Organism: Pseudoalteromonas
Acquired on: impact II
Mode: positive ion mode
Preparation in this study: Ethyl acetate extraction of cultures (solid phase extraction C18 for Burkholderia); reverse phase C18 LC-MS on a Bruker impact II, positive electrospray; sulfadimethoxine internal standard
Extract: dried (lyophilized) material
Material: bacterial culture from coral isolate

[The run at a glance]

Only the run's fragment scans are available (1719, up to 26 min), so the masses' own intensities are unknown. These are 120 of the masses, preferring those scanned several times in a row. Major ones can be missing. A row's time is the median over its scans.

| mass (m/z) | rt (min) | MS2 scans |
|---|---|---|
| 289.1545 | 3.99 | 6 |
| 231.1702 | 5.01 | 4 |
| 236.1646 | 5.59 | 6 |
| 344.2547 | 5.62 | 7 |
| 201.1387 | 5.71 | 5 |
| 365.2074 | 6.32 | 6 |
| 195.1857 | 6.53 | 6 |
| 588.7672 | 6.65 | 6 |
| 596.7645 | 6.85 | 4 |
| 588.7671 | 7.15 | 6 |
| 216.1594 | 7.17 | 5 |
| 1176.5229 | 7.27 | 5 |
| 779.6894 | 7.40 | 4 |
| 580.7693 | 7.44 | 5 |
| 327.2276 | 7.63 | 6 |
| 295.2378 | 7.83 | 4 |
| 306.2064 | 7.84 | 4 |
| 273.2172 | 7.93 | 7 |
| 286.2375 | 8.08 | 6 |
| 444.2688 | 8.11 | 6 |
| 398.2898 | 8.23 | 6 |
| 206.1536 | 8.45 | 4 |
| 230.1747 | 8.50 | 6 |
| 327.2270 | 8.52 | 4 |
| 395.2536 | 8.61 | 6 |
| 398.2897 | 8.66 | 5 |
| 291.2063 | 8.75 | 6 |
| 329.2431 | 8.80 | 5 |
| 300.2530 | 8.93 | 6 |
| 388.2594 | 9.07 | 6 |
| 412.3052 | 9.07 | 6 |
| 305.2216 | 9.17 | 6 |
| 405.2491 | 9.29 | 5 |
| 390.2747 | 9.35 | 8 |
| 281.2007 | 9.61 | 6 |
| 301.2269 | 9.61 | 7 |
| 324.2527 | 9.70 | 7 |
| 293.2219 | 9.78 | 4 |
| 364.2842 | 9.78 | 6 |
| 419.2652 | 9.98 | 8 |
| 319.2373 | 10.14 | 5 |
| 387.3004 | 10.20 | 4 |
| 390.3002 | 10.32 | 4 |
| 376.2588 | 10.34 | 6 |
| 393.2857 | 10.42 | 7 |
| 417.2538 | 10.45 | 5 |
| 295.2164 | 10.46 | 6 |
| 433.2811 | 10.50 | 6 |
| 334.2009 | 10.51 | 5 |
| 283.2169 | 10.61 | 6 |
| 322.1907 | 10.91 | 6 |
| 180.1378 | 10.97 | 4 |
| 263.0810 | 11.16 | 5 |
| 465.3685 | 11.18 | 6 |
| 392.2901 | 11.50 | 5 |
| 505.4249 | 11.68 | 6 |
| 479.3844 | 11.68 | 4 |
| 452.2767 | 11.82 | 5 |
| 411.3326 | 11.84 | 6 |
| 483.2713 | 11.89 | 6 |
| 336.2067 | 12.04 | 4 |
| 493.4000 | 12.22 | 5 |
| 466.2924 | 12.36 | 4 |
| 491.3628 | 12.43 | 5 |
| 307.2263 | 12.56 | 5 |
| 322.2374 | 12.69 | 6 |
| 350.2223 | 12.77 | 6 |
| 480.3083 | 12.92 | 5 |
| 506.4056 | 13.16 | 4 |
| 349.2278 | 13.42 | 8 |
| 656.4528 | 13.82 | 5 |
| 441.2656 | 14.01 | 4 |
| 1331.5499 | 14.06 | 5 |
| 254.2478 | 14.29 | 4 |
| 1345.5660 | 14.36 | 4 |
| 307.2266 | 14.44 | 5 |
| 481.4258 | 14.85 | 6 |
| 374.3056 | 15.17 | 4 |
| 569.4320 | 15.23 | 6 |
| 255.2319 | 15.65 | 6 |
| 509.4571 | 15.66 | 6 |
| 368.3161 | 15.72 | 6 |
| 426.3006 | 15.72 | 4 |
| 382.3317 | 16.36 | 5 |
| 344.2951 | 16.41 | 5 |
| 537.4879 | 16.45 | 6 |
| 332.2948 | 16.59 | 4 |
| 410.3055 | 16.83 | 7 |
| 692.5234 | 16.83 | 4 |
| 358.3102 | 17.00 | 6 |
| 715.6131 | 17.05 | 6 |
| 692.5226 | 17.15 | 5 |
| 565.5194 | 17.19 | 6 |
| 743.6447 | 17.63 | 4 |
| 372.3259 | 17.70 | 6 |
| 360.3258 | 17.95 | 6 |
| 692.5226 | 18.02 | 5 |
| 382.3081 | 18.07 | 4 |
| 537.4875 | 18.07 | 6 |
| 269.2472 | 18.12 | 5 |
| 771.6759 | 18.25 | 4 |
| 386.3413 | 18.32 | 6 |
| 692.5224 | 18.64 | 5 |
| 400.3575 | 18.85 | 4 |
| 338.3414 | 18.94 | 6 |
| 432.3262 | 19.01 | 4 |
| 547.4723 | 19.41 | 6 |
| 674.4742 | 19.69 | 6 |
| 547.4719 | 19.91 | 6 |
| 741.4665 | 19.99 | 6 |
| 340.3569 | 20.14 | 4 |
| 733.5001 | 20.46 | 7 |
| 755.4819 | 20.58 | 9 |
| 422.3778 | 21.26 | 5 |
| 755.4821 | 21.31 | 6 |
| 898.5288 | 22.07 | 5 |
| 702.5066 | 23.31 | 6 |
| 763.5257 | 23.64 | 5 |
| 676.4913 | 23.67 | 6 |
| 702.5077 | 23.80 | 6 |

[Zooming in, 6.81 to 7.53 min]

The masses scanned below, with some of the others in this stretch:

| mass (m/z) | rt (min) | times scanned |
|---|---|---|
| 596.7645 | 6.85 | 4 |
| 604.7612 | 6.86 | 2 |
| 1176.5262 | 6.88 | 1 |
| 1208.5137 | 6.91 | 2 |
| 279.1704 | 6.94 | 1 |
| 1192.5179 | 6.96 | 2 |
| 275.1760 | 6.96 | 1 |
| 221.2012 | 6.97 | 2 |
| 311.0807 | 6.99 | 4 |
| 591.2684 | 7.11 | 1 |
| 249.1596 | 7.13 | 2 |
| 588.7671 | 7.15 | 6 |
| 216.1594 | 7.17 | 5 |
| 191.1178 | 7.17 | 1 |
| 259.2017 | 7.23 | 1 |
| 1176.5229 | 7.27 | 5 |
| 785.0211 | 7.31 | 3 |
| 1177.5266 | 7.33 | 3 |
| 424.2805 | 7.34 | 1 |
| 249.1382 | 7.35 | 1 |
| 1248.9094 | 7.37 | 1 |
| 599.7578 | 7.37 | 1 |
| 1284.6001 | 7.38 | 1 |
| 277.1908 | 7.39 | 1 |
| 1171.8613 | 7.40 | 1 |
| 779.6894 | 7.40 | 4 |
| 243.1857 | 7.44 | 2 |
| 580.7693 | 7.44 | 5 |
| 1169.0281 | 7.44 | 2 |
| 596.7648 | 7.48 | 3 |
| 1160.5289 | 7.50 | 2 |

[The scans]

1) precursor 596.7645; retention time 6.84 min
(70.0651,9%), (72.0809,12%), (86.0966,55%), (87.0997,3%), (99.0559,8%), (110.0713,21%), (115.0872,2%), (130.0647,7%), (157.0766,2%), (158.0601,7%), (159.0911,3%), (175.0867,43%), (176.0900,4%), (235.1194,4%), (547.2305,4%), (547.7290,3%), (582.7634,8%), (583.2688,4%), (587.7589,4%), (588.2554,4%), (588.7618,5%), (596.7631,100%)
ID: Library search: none. No confident formula. Fragments with one fitting formula: 130.0647 C9H8N+, 99.0559 C4H7N2O+, 86.0966 C5H12N+, 72.0809 C4H10N+, 70.0651 C4H8N+.

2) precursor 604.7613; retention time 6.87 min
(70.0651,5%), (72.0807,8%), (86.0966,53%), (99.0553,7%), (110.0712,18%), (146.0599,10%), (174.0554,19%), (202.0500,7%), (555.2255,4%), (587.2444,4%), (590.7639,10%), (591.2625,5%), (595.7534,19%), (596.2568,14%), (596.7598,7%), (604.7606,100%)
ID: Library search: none. No confident formula. Fragments with one fitting formula: 110.0712 C5H8N3+, 99.0553 C4H7N2O+, 86.0966 C5H12N+, 72.0807 C4H10N+, 70.0651 C4H8N+.

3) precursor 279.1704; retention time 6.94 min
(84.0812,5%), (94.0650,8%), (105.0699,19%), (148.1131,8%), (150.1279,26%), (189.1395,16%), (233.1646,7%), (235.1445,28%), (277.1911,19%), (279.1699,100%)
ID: Tentative composition C15H23N2O3+.
Possible structures for C15H22N2O3 [M+H]+ (probability):
CC1OC(C)C(c2nc3c([nH]2)CCCC3C(=O)O)C1C 0.17
CC1OC(C)C(c2nc3c([nH]2)CC(C(=O)O)CC3)C1C 0.03
other 0.80
Peak formulas, by exact mass:
279.1699 precursor
235.1445 C13H19N2O2+
233.1646 C14H21N2O+
189.1395 C12H17N2+
150.1279 C10H16N+
148.1131 C10H14N+
105.0699 C8H9+
94.0650 C6H8N+
84.0812 C5H10N+

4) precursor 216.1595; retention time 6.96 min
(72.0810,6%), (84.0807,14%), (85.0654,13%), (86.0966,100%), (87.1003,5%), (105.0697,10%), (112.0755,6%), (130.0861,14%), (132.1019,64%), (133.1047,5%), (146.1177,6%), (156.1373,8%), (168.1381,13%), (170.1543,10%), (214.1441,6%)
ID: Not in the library, but it fragments like 3-hydroxypentanoyl leucine (CCC(O)CC(=O)NC(CC(C)C)C(=O)O) offset by -15.9949 = -O. Ion C11H22NO3+, neutral C11H21NO3. Probably one oxygen fewer (a deoxy form); the site is not known. Treat the relationship as a lead only.
Peak formulas, by exact mass:
170.1543 C10H20NO+
168.1381 C10H18NO+
132.1019 C6H14NO2+
130.0861 C6H12NO2+
112.0755 C6H10NO+
86.0966 C5H12N+
85.0654 C5H9O+
84.0807 C5H10N+

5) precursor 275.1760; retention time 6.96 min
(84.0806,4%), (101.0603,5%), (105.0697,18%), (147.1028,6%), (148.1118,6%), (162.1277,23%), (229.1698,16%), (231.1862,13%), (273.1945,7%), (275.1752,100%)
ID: Tentative composition C16H23N2O2+.
Peak formulas, by exact mass:
275.1752 precursor
231.1862 C15H23N2+
229.1698 C15H21N2+
162.1277 C11H16N+
148.1118 C10H14N+
105.0697 C8H9+
101.0603 C5H9O2+
84.0806 C5H10N+

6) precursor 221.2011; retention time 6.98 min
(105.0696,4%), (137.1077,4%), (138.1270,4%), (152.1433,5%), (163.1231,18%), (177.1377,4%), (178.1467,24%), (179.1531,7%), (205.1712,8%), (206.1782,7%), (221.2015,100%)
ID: Ion C14H25N2+, likely [M+H]+ of C14H24N2; structure open.
Possible structures for C14H24N2 [M+H]+ (probability):
2,5-dimethyl-3,6-bis(2-methylpropyl)pyrazine, Cc1nc(CC(C)C)c(C)nc1CC(C)C 0.08
2-methyl-3,5,6-tri(propan-2-yl)pyrazine, Cc1nc(C(C)C)c(C(C)C)nc1C(C)C 0.04
other 0.88
Peak formulas, by exact mass:
221.2015 precursor
206.1782 C13H22N2+•
178.1467 C11H18N2+•
177.1377 C11H17N2+
163.1231 C10H15N2+
152.1433 C10H18N+
138.1270 C9H16N+
137.1077 C8H13N2+
105.0696 C8H9+

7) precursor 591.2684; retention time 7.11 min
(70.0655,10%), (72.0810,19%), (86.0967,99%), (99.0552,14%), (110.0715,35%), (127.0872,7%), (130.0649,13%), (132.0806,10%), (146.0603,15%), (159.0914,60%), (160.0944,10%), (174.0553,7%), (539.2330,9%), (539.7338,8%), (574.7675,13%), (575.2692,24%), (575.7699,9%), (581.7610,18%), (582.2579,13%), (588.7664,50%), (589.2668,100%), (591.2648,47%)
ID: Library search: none. No confident formula. Fragments with one fitting formula: 159.0914 C10H11N2+, 132.0806 C9H10N+, 130.0649 C9H8N+, 127.0872 C6H11N2O+, 99.0552 C4H7N2O+, 86.0967 C5H12N+, 72.0810 C4H10N+, 70.0655 C4H8N+.

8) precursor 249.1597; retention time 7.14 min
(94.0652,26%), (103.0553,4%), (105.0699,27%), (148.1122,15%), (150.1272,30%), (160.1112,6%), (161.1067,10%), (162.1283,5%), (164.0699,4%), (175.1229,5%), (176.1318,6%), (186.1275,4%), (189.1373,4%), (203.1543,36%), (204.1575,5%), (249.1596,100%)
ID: Ion C14H21N2O2+, likely [M+H]+ of C14H20N2O2; structure open.
Peak formulas, by exact mass:
249.1596 precursor
203.1543 C13H19N2+
186.1275 C13H16N+
175.1229 C11H15N2+
164.0699 C9H10NO2+
162.1283 C11H16N+
161.1067 C10H13N2+
160.1112 C11H14N+
150.1272 C10H16N+
148.1122 C10H14N+
105.0699 C8H9+
94.0652 C6H8N+

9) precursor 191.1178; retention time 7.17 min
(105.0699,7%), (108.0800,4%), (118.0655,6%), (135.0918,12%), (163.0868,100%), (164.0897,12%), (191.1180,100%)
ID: Ion C11H15N2O+, likely [M+H]+ of C11H14N2O; structure open.
Peak formulas, by exact mass:
191.1180 precursor
163.0868 C9H11N2O+
135.0918 C8H11N2+
118.0655 C8H8N+
108.0800 C7H10N+
105.0699 C8H9+

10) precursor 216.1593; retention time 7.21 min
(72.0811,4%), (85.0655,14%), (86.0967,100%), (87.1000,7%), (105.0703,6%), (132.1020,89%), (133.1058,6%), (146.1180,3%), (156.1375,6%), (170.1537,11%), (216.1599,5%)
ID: Ion C11H22NO3+, likely [M+H]+ of C11H21NO3; structure open.
Possible structures for C11H21NO3 [M+H]+ (probability):
4-methyl-2-(3-methylbutanoylamino)pentanoic acid, CC(C)CC(=O)NC(CC(C)C)C(=O)O (in silico) 0.05
4-methyl-2-(2-methylbutanoylamino)pentanoic acid, CCC(C)C(=O)NC(CC(C)C)C(=O)O 0.05
other 0.90
Peak formulas, by exact mass:
216.1599 precursor
170.1537 C10H20NO+
156.1375 C9H18NO+
132.1020 C6H14NO2+
105.0703 C8H9+
86.0967 C5H12N+
85.0655 C5H9O+
72.0811 C4H10N+

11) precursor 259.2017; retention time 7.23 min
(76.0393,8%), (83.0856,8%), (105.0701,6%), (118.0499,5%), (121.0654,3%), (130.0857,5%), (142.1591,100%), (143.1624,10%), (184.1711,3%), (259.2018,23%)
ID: Ion C13H27N2O3+, likely [M+H]+ of C13H26N2O3; structure open.
Possible structures for C13H26N2O3 [M+H]+ (probability):
CCCCCCCCC(N)CC(=O)NCC(=O)O (in silico) 0.20
other 0.80
Peak formulas, by exact mass:
259.2018 precursor
142.1591 C9H20N+
130.0857 C6H12NO2+
118.0499 C4H8NO3+
105.0701 C8H9+
83.0856 C6H11+
76.0393 C2H6NO2+

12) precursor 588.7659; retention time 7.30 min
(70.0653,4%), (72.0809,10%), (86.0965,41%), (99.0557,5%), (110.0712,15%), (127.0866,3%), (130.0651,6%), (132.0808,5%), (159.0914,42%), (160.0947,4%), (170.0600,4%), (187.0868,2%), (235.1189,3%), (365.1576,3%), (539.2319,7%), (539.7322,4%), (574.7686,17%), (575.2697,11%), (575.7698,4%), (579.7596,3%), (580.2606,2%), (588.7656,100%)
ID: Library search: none. No confident formula. Fragments with one fitting formula: 159.0914 C10H11N2+, 132.0808 C9H10N+, 130.0651 C9H8N+, 127.0866 C6H11N2O+, 110.0712 C5H8N3+, 99.0557 C4H7N2O+, 86.0965 C5H12N+, 72.0809 C4H10N+, 70.0653 C4H8N+.

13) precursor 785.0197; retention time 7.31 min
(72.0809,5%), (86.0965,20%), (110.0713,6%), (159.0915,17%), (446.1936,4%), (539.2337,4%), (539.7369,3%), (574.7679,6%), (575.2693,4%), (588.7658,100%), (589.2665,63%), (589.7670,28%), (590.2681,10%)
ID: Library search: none. No confident formula. Fragments with one fitting formula: 159.0915 C10H11N2+, 86.0965 C5H12N+.

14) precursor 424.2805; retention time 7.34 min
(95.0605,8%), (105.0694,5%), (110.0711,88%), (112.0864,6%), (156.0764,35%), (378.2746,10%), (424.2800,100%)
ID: Ion C22H38N3O5+, likely [M+H]+ of C22H37N3O5; structure open. Likely class: Carboxylic acids and derivatives.
Possible structures for C22H37N3O5 [M+H]+ (probability):
O=C(O)CCCCCCCCCCCCCCC(=O)NC(Cc1cnc[nH]1)C(=O)O (in silico) 0.13
CCCCCCCC(=O)OCCCCCCCC(=O)NC(Cc1cnc[nH]1)C(=O)O (in silico) 0.03
other 0.84
Peak formulas, by exact mass:
424.2800 precursor
378.2746 C21H36N3O3+
156.0764 C6H10N3O2+
112.0864 C5H10N3+
110.0711 C5H8N3+
105.0694 C8H9+
95.0605 C5H7N2+

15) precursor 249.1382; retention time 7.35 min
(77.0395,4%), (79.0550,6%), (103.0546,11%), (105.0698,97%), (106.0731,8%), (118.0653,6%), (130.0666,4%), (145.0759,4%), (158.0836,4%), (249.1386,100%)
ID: The ion is C17H17N2+.
Peak formulas, by exact mass:
249.1386 precursor
118.0653 C8H8N+
105.0698 C8H9+
103.0546 C8H7+
79.0550 C6H7+
77.0395 C6H5+

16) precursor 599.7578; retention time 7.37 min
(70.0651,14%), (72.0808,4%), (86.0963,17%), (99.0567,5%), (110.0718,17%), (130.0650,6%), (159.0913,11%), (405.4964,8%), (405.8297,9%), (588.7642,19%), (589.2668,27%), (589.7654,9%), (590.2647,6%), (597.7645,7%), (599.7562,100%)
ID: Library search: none. No confident formula. Fragments with one fitting formula: 159.0913 C10H11N2+, 130.0650 C9H8N+, 86.0963 C5H12N+, 72.0808 C4H10N+, 70.0651 C4H8N+.

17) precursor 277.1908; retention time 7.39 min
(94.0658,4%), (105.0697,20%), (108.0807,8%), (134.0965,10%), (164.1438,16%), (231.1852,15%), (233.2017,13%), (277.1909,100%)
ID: The ion is C16H25N2O2+.
Peak formulas, by exact mass:
277.1909 precursor
233.2017 C15H25N2+
231.1852 C15H23N2+
164.1438 C11H18N+
134.0965 C9H12N+
108.0807 C7H10N+
105.0697 C8H9+
94.0658 C6H8N+

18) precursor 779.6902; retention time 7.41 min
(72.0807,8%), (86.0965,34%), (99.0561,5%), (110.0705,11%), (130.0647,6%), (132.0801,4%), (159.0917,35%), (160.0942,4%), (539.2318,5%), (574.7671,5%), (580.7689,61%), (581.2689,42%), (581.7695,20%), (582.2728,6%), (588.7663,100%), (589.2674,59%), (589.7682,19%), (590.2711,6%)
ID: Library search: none. No confident formula. Fragments with one fitting formula: 159.0917 C10H11N2+, 130.0647 C9H8N+, 110.0705 C5H8N3+, 86.0965 C5H12N+, 72.0807 C4H10N+.

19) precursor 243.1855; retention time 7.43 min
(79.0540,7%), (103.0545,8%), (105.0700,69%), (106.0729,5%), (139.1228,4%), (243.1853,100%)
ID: The ion is C16H23N2+.
Peak formulas, by exact mass:
243.1853 precursor
139.1228 C8H15N2+
105.0700 C8H9+
103.0545 C8H7+
79.0540 C6H7+

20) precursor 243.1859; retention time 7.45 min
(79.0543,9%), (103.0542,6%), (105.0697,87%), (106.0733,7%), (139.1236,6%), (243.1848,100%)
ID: The ion is C16H23N2+.
Peak formulas, by exact mass:
243.1848 precursor
139.1236 C8H15N2+
105.0697 C8H9+
103.0542 C8H7+
79.0543 C6H7+

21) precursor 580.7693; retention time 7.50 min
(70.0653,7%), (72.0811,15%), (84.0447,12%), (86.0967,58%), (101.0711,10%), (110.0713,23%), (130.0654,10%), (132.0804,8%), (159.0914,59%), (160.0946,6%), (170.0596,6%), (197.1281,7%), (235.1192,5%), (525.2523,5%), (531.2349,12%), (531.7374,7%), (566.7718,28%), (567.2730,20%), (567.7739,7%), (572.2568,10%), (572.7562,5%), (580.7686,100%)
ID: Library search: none. No confident formula. Fragments with one fitting formula: 159.0914 C10H11N2+, 132.0804 C9H10N+, 130.0654 C9H8N+, 101.0711 C4H9N2O+, 86.0967 C5H12N+, 84.0447 C4H6NO+, 72.0811 C4H10N+, 70.0653 C4H8N+.

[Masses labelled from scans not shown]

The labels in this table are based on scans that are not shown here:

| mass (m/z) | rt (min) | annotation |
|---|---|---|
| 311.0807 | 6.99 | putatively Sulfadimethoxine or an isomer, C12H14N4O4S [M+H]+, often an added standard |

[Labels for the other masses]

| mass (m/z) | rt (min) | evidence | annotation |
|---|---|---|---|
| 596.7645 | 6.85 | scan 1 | unknown |
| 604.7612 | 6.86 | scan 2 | unknown |
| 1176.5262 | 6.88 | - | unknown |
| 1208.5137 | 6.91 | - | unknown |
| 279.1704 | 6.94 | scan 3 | tentatively C15H23N2O3+ |
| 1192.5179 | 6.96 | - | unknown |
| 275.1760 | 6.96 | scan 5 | tentatively C16H23N2O2+ |
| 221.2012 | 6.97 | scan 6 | probably C14H24N2 [M+H]+ |
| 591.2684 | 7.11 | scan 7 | unknown |
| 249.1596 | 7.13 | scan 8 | probably C14H20N2O2 [M+H]+ |
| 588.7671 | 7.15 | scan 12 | unknown |
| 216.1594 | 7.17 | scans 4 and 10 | probably C11H21NO3 [M+H]+ |
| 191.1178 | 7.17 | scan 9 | probably C11H14N2O [M+H]+ |
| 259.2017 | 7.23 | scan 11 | probably C13H26N2O3 [M+H]+ |
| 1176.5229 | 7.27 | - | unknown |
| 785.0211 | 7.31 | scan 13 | unknown |
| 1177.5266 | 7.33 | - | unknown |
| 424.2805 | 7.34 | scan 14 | probably C22H37N3O5 [M+H]+ |
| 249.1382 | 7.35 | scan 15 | C17H17N2+ |
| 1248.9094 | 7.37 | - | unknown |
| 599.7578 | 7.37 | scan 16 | unknown |
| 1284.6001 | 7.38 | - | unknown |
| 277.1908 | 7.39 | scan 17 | C16H25N2O2+ |
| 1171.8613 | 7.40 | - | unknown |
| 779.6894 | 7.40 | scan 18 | unknown |
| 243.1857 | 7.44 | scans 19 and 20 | C16H23N2+ |
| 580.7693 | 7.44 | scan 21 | unknown |
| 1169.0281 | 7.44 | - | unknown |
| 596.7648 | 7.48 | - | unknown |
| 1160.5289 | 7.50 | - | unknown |